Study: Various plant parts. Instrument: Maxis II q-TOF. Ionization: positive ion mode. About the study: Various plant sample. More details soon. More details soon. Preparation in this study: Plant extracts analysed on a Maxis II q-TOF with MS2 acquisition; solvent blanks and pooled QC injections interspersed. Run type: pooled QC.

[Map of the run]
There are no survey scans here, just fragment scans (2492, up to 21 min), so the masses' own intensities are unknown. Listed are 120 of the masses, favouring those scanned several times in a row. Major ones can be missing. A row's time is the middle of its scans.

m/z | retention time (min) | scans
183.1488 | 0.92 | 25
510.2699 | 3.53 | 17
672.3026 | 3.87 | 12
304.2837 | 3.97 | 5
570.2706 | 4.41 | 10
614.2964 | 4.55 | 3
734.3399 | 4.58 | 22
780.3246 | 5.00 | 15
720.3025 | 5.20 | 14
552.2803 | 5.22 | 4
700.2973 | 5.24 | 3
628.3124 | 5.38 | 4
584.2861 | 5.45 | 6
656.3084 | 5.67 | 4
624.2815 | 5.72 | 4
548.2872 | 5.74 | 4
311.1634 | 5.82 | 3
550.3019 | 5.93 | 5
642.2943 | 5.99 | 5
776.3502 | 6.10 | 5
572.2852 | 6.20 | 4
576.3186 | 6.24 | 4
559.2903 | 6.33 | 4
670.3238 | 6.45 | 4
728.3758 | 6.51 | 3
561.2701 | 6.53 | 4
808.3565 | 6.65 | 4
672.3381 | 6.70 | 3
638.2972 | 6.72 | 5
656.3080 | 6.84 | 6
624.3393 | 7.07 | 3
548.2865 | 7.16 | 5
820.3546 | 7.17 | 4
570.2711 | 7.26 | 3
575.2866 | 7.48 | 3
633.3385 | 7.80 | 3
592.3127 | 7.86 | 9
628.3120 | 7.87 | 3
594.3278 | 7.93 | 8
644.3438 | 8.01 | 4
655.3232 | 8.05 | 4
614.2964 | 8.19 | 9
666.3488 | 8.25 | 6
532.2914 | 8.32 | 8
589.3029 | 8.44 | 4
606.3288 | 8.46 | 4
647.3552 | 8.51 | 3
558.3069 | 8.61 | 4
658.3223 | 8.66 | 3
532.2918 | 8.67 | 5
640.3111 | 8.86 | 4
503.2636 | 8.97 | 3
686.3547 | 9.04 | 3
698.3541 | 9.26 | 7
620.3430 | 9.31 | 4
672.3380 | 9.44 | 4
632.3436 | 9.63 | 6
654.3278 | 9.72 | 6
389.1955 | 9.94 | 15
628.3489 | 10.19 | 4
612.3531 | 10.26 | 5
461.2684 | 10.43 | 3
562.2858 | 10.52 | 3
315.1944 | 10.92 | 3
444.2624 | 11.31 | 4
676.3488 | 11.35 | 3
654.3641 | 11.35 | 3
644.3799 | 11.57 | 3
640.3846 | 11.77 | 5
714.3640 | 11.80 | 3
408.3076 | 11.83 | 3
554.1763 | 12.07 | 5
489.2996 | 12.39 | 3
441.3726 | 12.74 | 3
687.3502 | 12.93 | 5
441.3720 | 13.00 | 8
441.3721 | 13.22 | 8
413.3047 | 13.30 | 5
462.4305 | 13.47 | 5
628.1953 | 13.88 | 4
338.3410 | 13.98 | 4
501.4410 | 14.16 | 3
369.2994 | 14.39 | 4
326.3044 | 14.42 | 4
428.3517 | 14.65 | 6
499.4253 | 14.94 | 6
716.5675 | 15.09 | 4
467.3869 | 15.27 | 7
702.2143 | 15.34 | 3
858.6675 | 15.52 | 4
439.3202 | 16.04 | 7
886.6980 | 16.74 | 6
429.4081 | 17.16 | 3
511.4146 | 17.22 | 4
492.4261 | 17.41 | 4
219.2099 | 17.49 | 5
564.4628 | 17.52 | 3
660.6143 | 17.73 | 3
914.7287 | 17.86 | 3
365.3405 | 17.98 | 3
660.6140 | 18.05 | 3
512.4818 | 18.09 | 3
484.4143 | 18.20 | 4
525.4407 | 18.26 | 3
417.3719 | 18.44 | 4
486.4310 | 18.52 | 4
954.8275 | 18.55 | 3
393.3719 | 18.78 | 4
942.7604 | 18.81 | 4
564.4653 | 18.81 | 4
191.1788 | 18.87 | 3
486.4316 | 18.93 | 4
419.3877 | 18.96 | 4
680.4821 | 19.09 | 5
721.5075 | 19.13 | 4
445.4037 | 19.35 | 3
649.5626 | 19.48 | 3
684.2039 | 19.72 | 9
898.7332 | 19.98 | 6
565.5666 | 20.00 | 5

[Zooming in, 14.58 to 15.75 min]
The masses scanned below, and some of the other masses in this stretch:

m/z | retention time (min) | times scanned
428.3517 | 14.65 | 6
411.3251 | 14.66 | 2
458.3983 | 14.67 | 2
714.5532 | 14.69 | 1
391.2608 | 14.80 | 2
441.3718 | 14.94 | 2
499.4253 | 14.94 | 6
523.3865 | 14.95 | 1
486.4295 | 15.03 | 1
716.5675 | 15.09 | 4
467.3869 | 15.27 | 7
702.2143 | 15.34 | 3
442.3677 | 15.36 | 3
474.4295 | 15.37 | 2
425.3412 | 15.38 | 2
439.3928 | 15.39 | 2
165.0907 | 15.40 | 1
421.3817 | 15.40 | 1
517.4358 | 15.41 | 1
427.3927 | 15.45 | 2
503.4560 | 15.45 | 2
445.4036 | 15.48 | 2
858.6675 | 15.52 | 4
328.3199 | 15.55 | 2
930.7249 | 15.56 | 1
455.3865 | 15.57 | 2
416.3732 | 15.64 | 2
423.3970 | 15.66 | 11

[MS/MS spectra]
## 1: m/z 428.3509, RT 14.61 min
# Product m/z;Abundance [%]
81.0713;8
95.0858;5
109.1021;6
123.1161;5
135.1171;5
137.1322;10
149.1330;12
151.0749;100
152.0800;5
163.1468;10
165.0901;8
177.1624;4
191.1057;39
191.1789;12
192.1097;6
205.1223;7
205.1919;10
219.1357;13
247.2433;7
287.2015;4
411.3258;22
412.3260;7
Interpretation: Likely gamma-Tocotrienol, CC(C)=CCCC(C)=CCCC(C)=CCCC1(C)CCc2cc(O)c(C)c(C)c2O1 or a close isomer (C28H42O2, [M+NH4]+).
Structure candidates for C28H42O2 [M+NH4]+, most likely first:
  0.17 gamma-Tocotrienol, CC(C)=CCCC(C)=CCCC(C)=CCCC1(C)CCc2cc(O)c(C)c(C)c2O1
  0.17 beta-Tocotrienol, CC(C)=CCCC(C)=CCCC(C)=CCCC1(C)CCc2c(C)c(O)cc(C)c2O1
  0.04 CC(C)=CCCC(C)=CCCC(C)=CCCC1(C)CCc2c(cc(C)c(O)c2C)O1
  0.03 COc1ccc2c(c1C)CCC(C)(CCC=C(C)CCC=C(C)CCC=C(C)C)O2
  0.59 something else
Peak assignments:
  m/z 81.0713 C6H9+
  m/z 95.0858 C7H11+
  m/z 109.1021 C8H13+
  m/z 123.1161 C9H15+
  m/z 135.1171 C10H15+
  m/z 137.1322 C10H17+
  m/z 149.1330 C11H17+
  m/z 151.0749 C9H11O2+
  m/z 163.1468 C12H19+
  m/z 165.0901 C10H13O2+
  m/z 191.1057 C12H15O2+
  m/z 191.1789 C14H23+
  m/z 205.1223 C13H17O2+
  m/z 219.1357 C14H19O2+
  m/z 247.2433 C18H31+
  m/z 411.3258 C28H43O2+ (loss of NH3)

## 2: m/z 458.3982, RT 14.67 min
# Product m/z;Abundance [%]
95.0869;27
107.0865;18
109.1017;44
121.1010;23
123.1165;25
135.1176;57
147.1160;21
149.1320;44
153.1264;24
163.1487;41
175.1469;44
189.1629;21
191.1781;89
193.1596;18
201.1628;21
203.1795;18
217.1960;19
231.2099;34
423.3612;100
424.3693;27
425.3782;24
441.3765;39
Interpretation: Likely formula C30H48O2 ([M+NH4]+, ion C30H52NO2+). A better scan would help confirm this.
Peak assignments:
  m/z 95.0869 C7H11+
  m/z 107.0865 C8H11+
  m/z 109.1017 C8H13+
  m/z 121.1010 C9H13+
  m/z 123.1165 C9H15+
  m/z 135.1176 C10H15+
  m/z 147.1160 C11H15+
  m/z 149.1320 C11H17+
  m/z 153.1264 C10H17O+
  m/z 163.1487 C12H19+
  m/z 175.1469 C13H19+
  m/z 189.1629 C14H21+
  m/z 191.1781 C14H23+
  m/z 193.1596 C13H21O+
  m/z 201.1628 C15H21+
  m/z 203.1795 C15H23+
  m/z 217.1960 C16H25+
  m/z 231.2099 C17H27+
  m/z 423.3612 C30H47O+ (loss of H2O + NH3)
  m/z 441.3765 C30H49O2+ (loss of NH3)

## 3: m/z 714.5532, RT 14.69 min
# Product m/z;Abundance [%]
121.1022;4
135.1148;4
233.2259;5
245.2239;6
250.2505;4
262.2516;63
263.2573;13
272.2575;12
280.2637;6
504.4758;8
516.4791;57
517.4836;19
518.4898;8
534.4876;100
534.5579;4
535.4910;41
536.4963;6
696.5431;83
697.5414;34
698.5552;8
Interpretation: Likely formula C40H75NO9 ([M+H]+, ion C40H76NO9+). Class: Sphingolipids.
Peak assignments:
  m/z 233.2259 C17H29+
  m/z 245.2239 C18H29+
  m/z 250.2505 C17H32N+
  m/z 262.2516 C18H32N+
  m/z 272.2575 C16H34NO2+
  m/z 280.2637 C18H34NO+
  m/z 504.4758 C33H62NO2+
  m/z 516.4791 C34H62NO2+
  m/z 534.4876 C34H64NO3+
  m/z 696.5431 C40H74NO8+ (loss of H2O)

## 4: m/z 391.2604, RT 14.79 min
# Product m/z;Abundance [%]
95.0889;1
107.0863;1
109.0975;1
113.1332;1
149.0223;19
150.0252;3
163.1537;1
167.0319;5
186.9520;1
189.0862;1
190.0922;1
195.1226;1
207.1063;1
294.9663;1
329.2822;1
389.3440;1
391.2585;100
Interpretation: Ion formula probably C25H36NaO2+. This ion alone may not settle the call.

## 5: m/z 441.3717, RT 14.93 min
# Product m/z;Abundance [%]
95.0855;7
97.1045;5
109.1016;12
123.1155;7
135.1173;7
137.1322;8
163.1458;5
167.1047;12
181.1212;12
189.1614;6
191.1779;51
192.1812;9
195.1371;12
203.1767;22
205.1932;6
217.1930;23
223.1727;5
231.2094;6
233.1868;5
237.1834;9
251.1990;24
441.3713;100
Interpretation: Ion formula C30H49O2+; adduct and structure open.
Peak assignments:
  m/z 95.0855 C7H11+
  m/z 109.1016 C8H13+
  m/z 123.1155 C9H15+
  m/z 135.1173 C10H15+
  m/z 137.1322 C10H17+
  m/z 167.1047 C10H15O2+
  m/z 181.1212 C11H17O2+
  m/z 189.1614 C14H21+
  m/z 191.1779 C14H23+
  m/z 195.1371 C12H19O2+
  m/z 203.1767 C15H23+
  m/z 205.1932 C15H25+
  m/z 217.1930 C16H25+
  m/z 231.2094 C17H27+
  m/z 233.1868 C16H25O+
  m/z 237.1834 C15H25O2+
  m/z 251.1990 C16H27O2+
  m/z 441.3713 C30H49O2+ (precursor)

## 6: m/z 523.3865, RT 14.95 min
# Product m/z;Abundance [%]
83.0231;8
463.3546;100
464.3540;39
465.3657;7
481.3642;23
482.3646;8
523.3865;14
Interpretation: Candidate ion formulas, none certain: C26H56N2O6P+, score 0.19. Fragments with one fitting formula: 83.0231 C3H3N2O+.

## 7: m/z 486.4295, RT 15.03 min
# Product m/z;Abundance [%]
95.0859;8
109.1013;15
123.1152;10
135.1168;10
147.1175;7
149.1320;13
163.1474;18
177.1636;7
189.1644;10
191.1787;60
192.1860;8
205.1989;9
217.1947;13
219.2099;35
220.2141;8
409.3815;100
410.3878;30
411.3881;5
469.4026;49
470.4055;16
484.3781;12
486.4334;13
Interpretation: Likely formula C32H52O2 ([M+NH4]+, ion C32H56NO2+). Class: Prenol lipids.
Structure candidates for C32H52O2 [M+NH4]+, most likely first:
  0.19 lupeol acetate, C=C(C)C1CCC2(C)CCC3(C)C(CCC4C5(C)CCC(OC(C)=O)C(C)(C)C5CCC43C)C12
  0.12 taraxasterol acetate, C=C1CCC2(C)CCC3(C)C(CCC4C5(C)CCC(OC(C)=O)C(C)(C)C5CCC43C)C2C1C
  0.09 Germanicol acetate, CC(=O)OC1CCC2(C)C(CCC3(C)C2CCC2C4=CC(C)(C)CCC4(C)CCC23C)C1(C)C
  0.60 something else
Peak assignments:
  m/z 95.0859 C7H11+
  m/z 109.1013 C8H13+
  m/z 123.1152 C9H15+
  m/z 135.1168 C10H15+
  m/z 147.1175 C11H15+
  m/z 149.1320 C11H17+
  m/z 163.1474 C12H19+
  m/z 177.1636 C13H21+
  m/z 189.1644 C14H21+
  m/z 191.1787 C14H23+
  m/z 217.1947 C16H25+
  m/z 219.2099 C16H27+
  m/z 409.3815 C30H49+ (loss of C2H7NO2)
  m/z 469.4026 C32H53O2+ (loss of NH3)
  m/z 486.4334 C32H56NO2+ (precursor)

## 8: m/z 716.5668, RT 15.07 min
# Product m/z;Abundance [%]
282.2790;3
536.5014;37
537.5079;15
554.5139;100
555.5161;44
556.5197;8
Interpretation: [M+H-H2O]+ of HexCer 34:0;O4, C40H79NO10.
Peak assignments:
  m/z 536.5014 C34H66NO3+
  m/z 554.5139 C34H68NO4+

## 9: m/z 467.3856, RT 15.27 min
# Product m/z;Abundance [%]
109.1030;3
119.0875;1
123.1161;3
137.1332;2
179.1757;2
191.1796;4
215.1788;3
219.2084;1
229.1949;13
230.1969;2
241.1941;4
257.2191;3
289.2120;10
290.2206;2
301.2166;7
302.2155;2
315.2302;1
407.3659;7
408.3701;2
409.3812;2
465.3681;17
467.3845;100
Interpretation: Ion formula probably C32H51O2+. A better scan would help confirm this.
Peak assignments:
  m/z 123.1161 C9H15+
  m/z 137.1332 C10H17+
  m/z 191.1796 C14H23+
  m/z 215.1788 C16H23+
  m/z 219.2084 C16H27+
  m/z 229.1949 C17H25+
  m/z 241.1941 C18H25+
  m/z 301.2166 C20H29O2+
  m/z 315.2302 C21H31O2+
  m/z 407.3659 C30H47+ (loss of C2H4O2)
  m/z 409.3812 C30H49+ (loss of C2H2O2)
  m/z 467.3845 C32H51O2+ (precursor)

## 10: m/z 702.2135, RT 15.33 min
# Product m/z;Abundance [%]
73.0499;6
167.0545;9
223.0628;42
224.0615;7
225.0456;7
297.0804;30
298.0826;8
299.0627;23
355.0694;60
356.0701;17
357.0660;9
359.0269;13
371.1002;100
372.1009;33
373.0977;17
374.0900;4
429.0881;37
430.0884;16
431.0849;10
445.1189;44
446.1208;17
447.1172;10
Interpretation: Likely siloxane background ion.

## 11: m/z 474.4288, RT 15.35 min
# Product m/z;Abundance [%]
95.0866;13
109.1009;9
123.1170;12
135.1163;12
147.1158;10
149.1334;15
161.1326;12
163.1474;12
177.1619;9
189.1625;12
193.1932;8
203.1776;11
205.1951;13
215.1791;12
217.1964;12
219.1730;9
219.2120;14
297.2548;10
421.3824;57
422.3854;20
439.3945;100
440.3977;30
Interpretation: Likely formula C31H52O2 ([M+NH4]+, ion C31H56NO2+). A better scan would help confirm this.
Peak assignments:
  m/z 95.0866 C7H11+
  m/z 109.1009 C8H13+
  m/z 123.1170 C9H15+
  m/z 135.1163 C10H15+
  m/z 147.1158 C11H15+
  m/z 149.1334 C11H17+
  m/z 161.1326 C12H17+
  m/z 163.1474 C12H19+
  m/z 177.1619 C13H21+
  m/z 189.1625 C14H21+
  m/z 193.1932 C14H25+
  m/z 203.1776 C15H23+
  m/z 205.1951 C15H25+
  m/z 215.1791 C16H23+
  m/z 217.1964 C16H25+
  m/z 219.1730 C15H23O+
  m/z 219.2120 C16H27+
  m/z 421.3824 C31H49+ (loss of 2 H2O + NH3)
  m/z 439.3945 C31H51O+ (loss of H2O + NH3)

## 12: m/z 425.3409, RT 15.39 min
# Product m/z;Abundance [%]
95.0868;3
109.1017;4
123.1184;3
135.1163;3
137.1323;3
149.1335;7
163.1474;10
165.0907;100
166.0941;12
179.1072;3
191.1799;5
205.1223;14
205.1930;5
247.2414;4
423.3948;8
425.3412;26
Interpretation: [M+H]+ of C29H44O2; a weak lead is alpha-Tocotrienol, CC(C)=CCCC(C)=CCCC(C)=CCCC1(C)CCc2c(C)c(O)c(C)c(C)c2O1 or something close to it. Class: Prenol lipids.
Structure candidates for C29H44O2 [M+H]+, most likely first:
  0.29 alpha-Tocotrienol, CC(C)=CCCC(C)=CCCC(C)=CCCC1(C)CCc2c(C)c(O)c(C)c(C)c2O1
  0.08 C=C(CCC=C(C)CCC=C(C)CCC=C(C)C)CCc1c(C)c(O)c(C)c(C)c1O
  0.04 COc1cc2c(c(C)c1C)OC(C)(CCC=C(C)CCC=C(C)CCC=C(C)C)CC2
  0.59 something else
Peak assignments:
  m/z 149.1335 C11H17+
  m/z 163.1474 C12H19+
  m/z 165.0907 C10H13O2+
  m/z 191.1799 C14H23+
  m/z 205.1223 C13H17O2+
  m/z 205.1930 C15H25+
  m/z 425.3412 C29H45O2+ (precursor)

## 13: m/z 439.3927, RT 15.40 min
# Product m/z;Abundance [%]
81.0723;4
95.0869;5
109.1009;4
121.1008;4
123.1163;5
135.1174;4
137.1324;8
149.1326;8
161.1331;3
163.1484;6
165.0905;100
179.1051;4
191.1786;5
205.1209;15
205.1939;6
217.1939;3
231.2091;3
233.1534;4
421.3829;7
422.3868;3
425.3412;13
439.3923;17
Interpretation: Ion formula C31H51O+; adduct and structure open. A better scan would help confirm this. Much of the strong signal is not assigned to this ion.

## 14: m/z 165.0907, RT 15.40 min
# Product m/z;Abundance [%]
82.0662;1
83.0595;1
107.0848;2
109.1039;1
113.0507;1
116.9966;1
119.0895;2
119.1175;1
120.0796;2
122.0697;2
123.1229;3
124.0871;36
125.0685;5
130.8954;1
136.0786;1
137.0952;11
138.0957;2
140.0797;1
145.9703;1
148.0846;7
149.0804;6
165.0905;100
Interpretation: Likely formula C10H12O2 ([M+H]+, ion C10H13O2+).
Structure candidates for C10H12O2 [M+H]+, most likely first:
  0.40 Duroquinone, CC1=C(C)C(=O)C(C)=C(C)C1=O
  0.60 something else
Peak assignments:
  m/z 107.0848 C8H11+ (loss of C2H2O2)
  m/z 137.0952 C9H13O+ (loss of CO)
  m/z 165.0905 C10H13O2+ (precursor)

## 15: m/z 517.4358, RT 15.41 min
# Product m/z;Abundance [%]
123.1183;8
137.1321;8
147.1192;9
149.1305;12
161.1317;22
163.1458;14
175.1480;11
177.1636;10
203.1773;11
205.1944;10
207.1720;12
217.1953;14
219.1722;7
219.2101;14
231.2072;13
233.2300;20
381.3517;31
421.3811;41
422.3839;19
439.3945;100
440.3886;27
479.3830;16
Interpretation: Candidate ion formulas, none certain: C32H57N2O3+, score 0.47. Fragments with one fitting formula: 123.1183 C9H15+.

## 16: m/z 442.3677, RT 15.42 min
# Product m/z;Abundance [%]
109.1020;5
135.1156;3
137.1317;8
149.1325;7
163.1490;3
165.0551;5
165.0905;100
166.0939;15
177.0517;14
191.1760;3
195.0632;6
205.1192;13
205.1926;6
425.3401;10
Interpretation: Appears at about the same time as scan 12, and together they fit one molecule, C29H44O2, as [M+H]+ there and [M+NH4]+ here. [M+NH4]+ of C29H44O2; a weak lead is alpha-Tocotrienol, CC(C)=CCCC(C)=CCCC(C)=CCCC1(C)CCc2c(C)c(O)c(C)c(C)c2O1 or something close to it. Class: Prenol lipids.
Structure candidates for C29H44O2 [M+NH4]+, most likely first:
  0.36 alpha-Tocotrienol, CC(C)=CCCC(C)=CCCC(C)=CCCC1(C)CCc2c(C)c(O)c(C)c(C)c2O1
  0.03 COc1cc2c(c(C)c1C)OC(C)(CCC=C(C)CCC=C(C)CCC=C(C)C)CC2
  0.61 something else
Peak assignments:
  m/z 109.1020 C8H13+
  m/z 137.1317 C10H17+
  m/z 149.1325 C11H17+
  m/z 165.0905 C10H13O2+
  m/z 205.1926 C15H25+
  m/z 425.3401 C29H45O2+ (loss of NH3)

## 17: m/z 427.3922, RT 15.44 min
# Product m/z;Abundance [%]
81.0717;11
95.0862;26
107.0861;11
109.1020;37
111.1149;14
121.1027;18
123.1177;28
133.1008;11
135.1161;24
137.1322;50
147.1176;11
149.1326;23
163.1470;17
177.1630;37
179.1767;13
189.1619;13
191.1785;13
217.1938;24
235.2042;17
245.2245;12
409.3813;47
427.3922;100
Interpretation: Ion formula C30H51O+; adduct and structure open. Class: Prenol lipids.
Peak assignments:
  m/z 95.0862 C7H11+
  m/z 107.0861 C8H11+
  m/z 109.1020 C8H13+
  m/z 111.1149 C8H15+
  m/z 121.1027 C9H13+
  m/z 123.1177 C9H15+
  m/z 133.1008 C10H13+
  m/z 135.1161 C10H15+
  m/z 137.1322 C10H17+
  m/z 147.1176 C11H15+
  m/z 149.1326 C11H17+
  m/z 163.1470 C12H19+
  m/z 177.1630 C13H21+
  m/z 189.1619 C14H21+
  m/z 191.1785 C14H23+
  m/z 217.1938 C16H25+
  m/z 235.2042 C16H27O+
  m/z 245.2245 C18H29+
  m/z 409.3813 C30H49+ (loss of H2O)
  m/z 427.3922 C30H51O+ (precursor)

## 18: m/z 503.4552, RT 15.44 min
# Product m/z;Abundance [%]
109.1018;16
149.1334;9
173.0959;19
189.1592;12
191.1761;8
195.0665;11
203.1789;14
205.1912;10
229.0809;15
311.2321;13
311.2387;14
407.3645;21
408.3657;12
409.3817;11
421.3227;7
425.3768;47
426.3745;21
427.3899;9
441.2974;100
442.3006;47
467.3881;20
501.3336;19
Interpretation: Ion formula probably C32H59N2O2+. This ion alone may not settle the call. Much of the strong signal is not assigned to this ion.

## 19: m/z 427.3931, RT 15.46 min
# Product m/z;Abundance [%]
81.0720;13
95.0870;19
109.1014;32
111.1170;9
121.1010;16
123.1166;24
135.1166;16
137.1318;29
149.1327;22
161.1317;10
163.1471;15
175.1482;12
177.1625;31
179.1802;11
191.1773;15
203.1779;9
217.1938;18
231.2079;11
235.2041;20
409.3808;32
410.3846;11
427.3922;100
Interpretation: Ion formula C30H51O+; adduct and structure open.
Peak assignments:
  m/z 95.0870 C7H11+
  m/z 109.1014 C8H13+
  m/z 111.1170 C8H15+
  m/z 121.1010 C9H13+
  m/z 123.1166 C9H15+
  m/z 135.1166 C10H15+
  m/z 137.1318 C10H17+
  m/z 149.1327 C11H17+
  m/z 161.1317 C12H17+
  m/z 163.1471 C12H19+
  m/z 175.1482 C13H19+
  m/z 177.1625 C13H21+
  m/z 179.1802 C13H23+
  m/z 191.1773 C14H23+
  m/z 203.1779 C15H23+
  m/z 217.1938 C16H25+
  m/z 231.2079 C17H27+
  m/z 235.2041 C16H27O+
  m/z 409.3808 C30H49+ (loss of H2O)
  m/z 427.3922 C30H51O+ (precursor)

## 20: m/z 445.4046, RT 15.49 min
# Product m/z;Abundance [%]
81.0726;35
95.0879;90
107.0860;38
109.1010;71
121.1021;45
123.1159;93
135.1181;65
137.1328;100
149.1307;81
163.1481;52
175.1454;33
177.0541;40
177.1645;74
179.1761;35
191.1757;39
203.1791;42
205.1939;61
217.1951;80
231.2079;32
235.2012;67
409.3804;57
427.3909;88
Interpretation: Ion formula C30H53O2+; adduct and structure open.
Peak assignments:
  m/z 107.0860 C8H11+
  m/z 109.1010 C8H13+
  m/z 121.1021 C9H13+
  m/z 123.1159 C9H15+
  m/z 135.1181 C10H15+
  m/z 137.1328 C10H17+
  m/z 149.1307 C11H17+
  m/z 163.1481 C12H19+
  m/z 177.1645 C13H21+
  m/z 203.1791 C15H23+
  m/z 205.1939 C15H25+
  m/z 217.1951 C16H25+
  m/z 231.2079 C17H27+
  m/z 409.3804 C30H49+ (loss of 2 H2O)
  m/z 427.3909 C30H51O+ (loss of H2O)

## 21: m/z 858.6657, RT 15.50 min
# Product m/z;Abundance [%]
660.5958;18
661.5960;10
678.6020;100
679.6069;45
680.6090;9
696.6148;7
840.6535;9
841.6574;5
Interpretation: Likely the lipid HexCer 42:2;O5 (C48H91NO11, [M+H]+).
Peak assignments:
  m/z 660.5958 C42H78NO4+
  m/z 678.6020 C42H80NO5+
  m/z 696.6148 C42H82NO6+
  m/z 840.6535 C48H90NO10+ (loss of H2O)

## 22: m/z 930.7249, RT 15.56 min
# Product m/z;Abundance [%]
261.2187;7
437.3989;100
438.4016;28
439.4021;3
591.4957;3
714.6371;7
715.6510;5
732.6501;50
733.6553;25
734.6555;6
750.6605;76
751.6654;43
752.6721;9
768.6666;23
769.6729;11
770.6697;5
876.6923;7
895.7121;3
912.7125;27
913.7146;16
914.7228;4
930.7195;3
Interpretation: Precursor loses H2O to 912.7125, C6H10O5 to 768.6666, C6H12O6 to 750.6605.

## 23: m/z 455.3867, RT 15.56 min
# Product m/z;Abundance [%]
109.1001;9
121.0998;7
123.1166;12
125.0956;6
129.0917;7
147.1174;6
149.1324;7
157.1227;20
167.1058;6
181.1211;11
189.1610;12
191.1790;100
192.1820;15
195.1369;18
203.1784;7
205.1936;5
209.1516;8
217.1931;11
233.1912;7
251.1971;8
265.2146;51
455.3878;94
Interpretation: Ion formula C31H51O2+; adduct and structure open.
Peak assignments:
  m/z 109.1001 C8H13+
  m/z 121.0998 C9H13+
  m/z 123.1166 C9H15+
  m/z 125.0956 C8H13O+
  m/z 129.0917 C7H13O2+
  m/z 147.1174 C11H15+
  m/z 149.1324 C11H17+
  m/z 157.1227 C9H17O2+
  m/z 167.1058 C10H15O2+
  m/z 181.1211 C11H17O2+
  m/z 191.1790 C14H23+
  m/z 195.1369 C12H19O2+
  m/z 203.1784 C15H23+
  m/z 205.1936 C15H25+
  m/z 209.1516 C13H21O2+
  m/z 217.1931 C16H25+
  m/z 233.1912 C16H25O+
  m/z 251.1971 C16H27O2+
  m/z 265.2146 C17H29O2+
  m/z 455.3878 C31H51O2+ (precursor)

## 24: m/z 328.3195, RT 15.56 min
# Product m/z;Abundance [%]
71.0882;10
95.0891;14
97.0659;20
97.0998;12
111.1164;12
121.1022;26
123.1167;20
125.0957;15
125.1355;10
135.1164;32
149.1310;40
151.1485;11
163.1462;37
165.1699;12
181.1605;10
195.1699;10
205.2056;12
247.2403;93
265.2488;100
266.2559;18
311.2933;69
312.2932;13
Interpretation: Ion formula C20H42NO2+; adduct and structure open. Class: Fatty Acyls. A better scan would help confirm this.
Peak assignments:
  m/z 97.0659 C6H9O+
  m/z 97.0998 C7H13+
  m/z 111.1164 C8H15+
  m/z 121.1022 C9H13+
  m/z 123.1167 C9H15+
  m/z 125.0957 C8H13O+
  m/z 135.1164 C10H15+
  m/z 149.1310 C11H17+
  m/z 151.1485 C11H19+
  m/z 163.1462 C12H19+
  m/z 247.2403 C18H31+
  m/z 311.2933 C20H39O2+ (loss of NH3)

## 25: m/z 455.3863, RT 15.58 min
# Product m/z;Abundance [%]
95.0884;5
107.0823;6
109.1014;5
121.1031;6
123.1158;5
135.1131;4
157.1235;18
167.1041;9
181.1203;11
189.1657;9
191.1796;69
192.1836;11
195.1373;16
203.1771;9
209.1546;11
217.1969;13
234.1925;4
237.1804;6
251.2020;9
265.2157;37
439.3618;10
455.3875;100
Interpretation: Ion formula C31H51O2+; adduct and structure open.
Peak assignments:
  m/z 109.1014 C8H13+
  m/z 123.1158 C9H15+
  m/z 157.1235 C9H17O2+
  m/z 181.1203 C11H17O2+
  m/z 191.1796 C14H23+
  m/z 195.1373 C12H19O2+
  m/z 203.1771 C15H23+
  m/z 209.1546 C13H21O2+
  m/z 217.1969 C16H25+
  m/z 251.2020 C16H27O2+
  m/z 265.2157 C17H29O2+
  m/z 455.3875 C31H51O2+ (precursor)

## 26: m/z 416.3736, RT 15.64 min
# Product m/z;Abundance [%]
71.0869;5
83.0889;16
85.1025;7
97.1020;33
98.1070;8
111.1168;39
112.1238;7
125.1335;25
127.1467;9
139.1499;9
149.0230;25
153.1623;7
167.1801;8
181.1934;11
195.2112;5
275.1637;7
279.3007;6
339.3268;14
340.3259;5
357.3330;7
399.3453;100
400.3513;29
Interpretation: Likely formula C24H46O4 ([M+NH4]+, ion C24H50NO4+).
Peak assignments:
  m/z 71.0869 C5H11+
  m/z 85.1025 C6H13+
  m/z 97.1020 C7H13+
  m/z 111.1168 C8H15+
  m/z 125.1335 C9H17+
  m/z 127.1467 C9H19+
  m/z 153.1623 C11H21+
  m/z 167.1801 C12H23+
  m/z 181.1934 C13H25+
  m/z 195.2112 C14H27+
  m/z 339.3268 C22H43O2+ (loss of C2H7NO2)
  m/z 357.3330 C22H45O3+ (loss of C2H5NO)
  m/z 399.3453 C24H47O4+ (loss of NH3)

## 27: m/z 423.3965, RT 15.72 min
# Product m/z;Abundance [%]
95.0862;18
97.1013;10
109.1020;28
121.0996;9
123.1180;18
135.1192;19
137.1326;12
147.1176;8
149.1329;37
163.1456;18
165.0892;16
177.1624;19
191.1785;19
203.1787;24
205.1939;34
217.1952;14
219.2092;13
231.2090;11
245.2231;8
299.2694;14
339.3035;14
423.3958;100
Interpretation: Ion formula probably C31H51+. A better scan would help confirm this.
Peak assignments:
  m/z 95.0862 C7H11+
  m/z 97.1013 C7H13+
  m/z 109.1020 C8H13+
  m/z 121.0996 C9H13+
  m/z 123.1180 C9H15+
  m/z 137.1326 C10H17+
  m/z 147.1176 C11H15+
  m/z 149.1329 C11H17+
  m/z 177.1624 C13H21+
  m/z 191.1785 C14H23+
  m/z 203.1787 C15H23+
  m/z 205.1939 C15H25+
  m/z 217.1952 C16H25+
  m/z 219.2092 C16H27+
  m/z 231.2090 C17H27+
  m/z 245.2231 C18H29+
  m/z 299.2694 C22H35+
  m/z 339.3035 C25H39+ (loss of C6H12)
  m/z 423.3958 C31H51+ (precursor)

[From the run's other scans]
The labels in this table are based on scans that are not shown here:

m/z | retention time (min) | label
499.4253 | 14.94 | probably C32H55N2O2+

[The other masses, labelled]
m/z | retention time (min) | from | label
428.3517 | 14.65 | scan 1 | likely gamma-Tocotrienol or an isomer, C28H42O2 [M+NH4]+
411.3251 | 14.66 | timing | probably [M+H]+ of the molecule that gives 428.3517 (likely gamma-Tocotrienol or an isomer)
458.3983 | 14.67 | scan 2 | probably C30H48O2 [M+NH4]+
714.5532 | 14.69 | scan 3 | probably C40H75NO9 [M+H]+
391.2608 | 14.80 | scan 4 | tentatively C25H36NaO2+
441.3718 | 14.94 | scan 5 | C30H49O2+
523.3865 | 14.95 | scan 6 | unassigned
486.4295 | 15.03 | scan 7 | probably C32H52O2 [M+NH4]+
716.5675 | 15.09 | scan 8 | HexCer 34:0;O4, C40H79NO10 [M+H-H2O]+
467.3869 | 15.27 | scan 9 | tentatively C32H51O2+
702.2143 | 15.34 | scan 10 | probably a siloxane background ion
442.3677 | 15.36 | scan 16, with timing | probably [M+NH4]+ of the molecule that gives 425.3412 (tentatively alpha-Tocotrienol or an isomer)
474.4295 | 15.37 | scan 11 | probably C31H52O2 [M+NH4]+
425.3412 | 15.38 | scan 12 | tentatively alpha-Tocotrienol or an isomer, C29H44O2 [M+H]+
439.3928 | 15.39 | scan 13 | probably C31H51O+ (the spectrum may be mixed)
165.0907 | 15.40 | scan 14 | probably C10H12O2 [M+H]+
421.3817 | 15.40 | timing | probably [M+H-2H2O]+ of the molecule that gives 474.4295 (C31H52O2)
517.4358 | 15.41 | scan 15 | unassigned
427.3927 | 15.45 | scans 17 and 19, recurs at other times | C30H51O+ (perhaps background, or a peak's tail)
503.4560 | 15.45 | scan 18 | tentatively C32H59N2O2+ (the spectrum may be mixed)
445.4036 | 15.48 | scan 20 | C30H53O2+
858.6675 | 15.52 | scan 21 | likely HexCer 42:2;O5, C48H91NO11 [M+H]+
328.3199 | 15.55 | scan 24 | probably C20H42NO2+
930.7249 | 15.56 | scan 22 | unassigned
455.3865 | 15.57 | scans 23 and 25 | C31H51O2+
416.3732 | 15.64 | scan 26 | probably C24H46O4 [M+NH4]+
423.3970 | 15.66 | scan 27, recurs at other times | tentatively C31H51+ (perhaps background, or a peak's tail)

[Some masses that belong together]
- At 14.65 min, 2 masses probably come from one molecule, likely gamma-Tocotrienol or an isomer (C28H42O2): 428.3517 [M+NH4]+ and 411.3251 [M+H]+.
- At 15.37 min, 2 masses probably come from one molecule, C31H52O2: 474.4295 [M+NH4]+ and 421.3817 [M+H-2H2O]+.
- At 15.38 min, 2 masses probably come from one molecule, tentatively alpha-Tocotrienol or an isomer (C29H44O2): 425.3412 [M+H]+ and 442.3677 [M+NH4]+.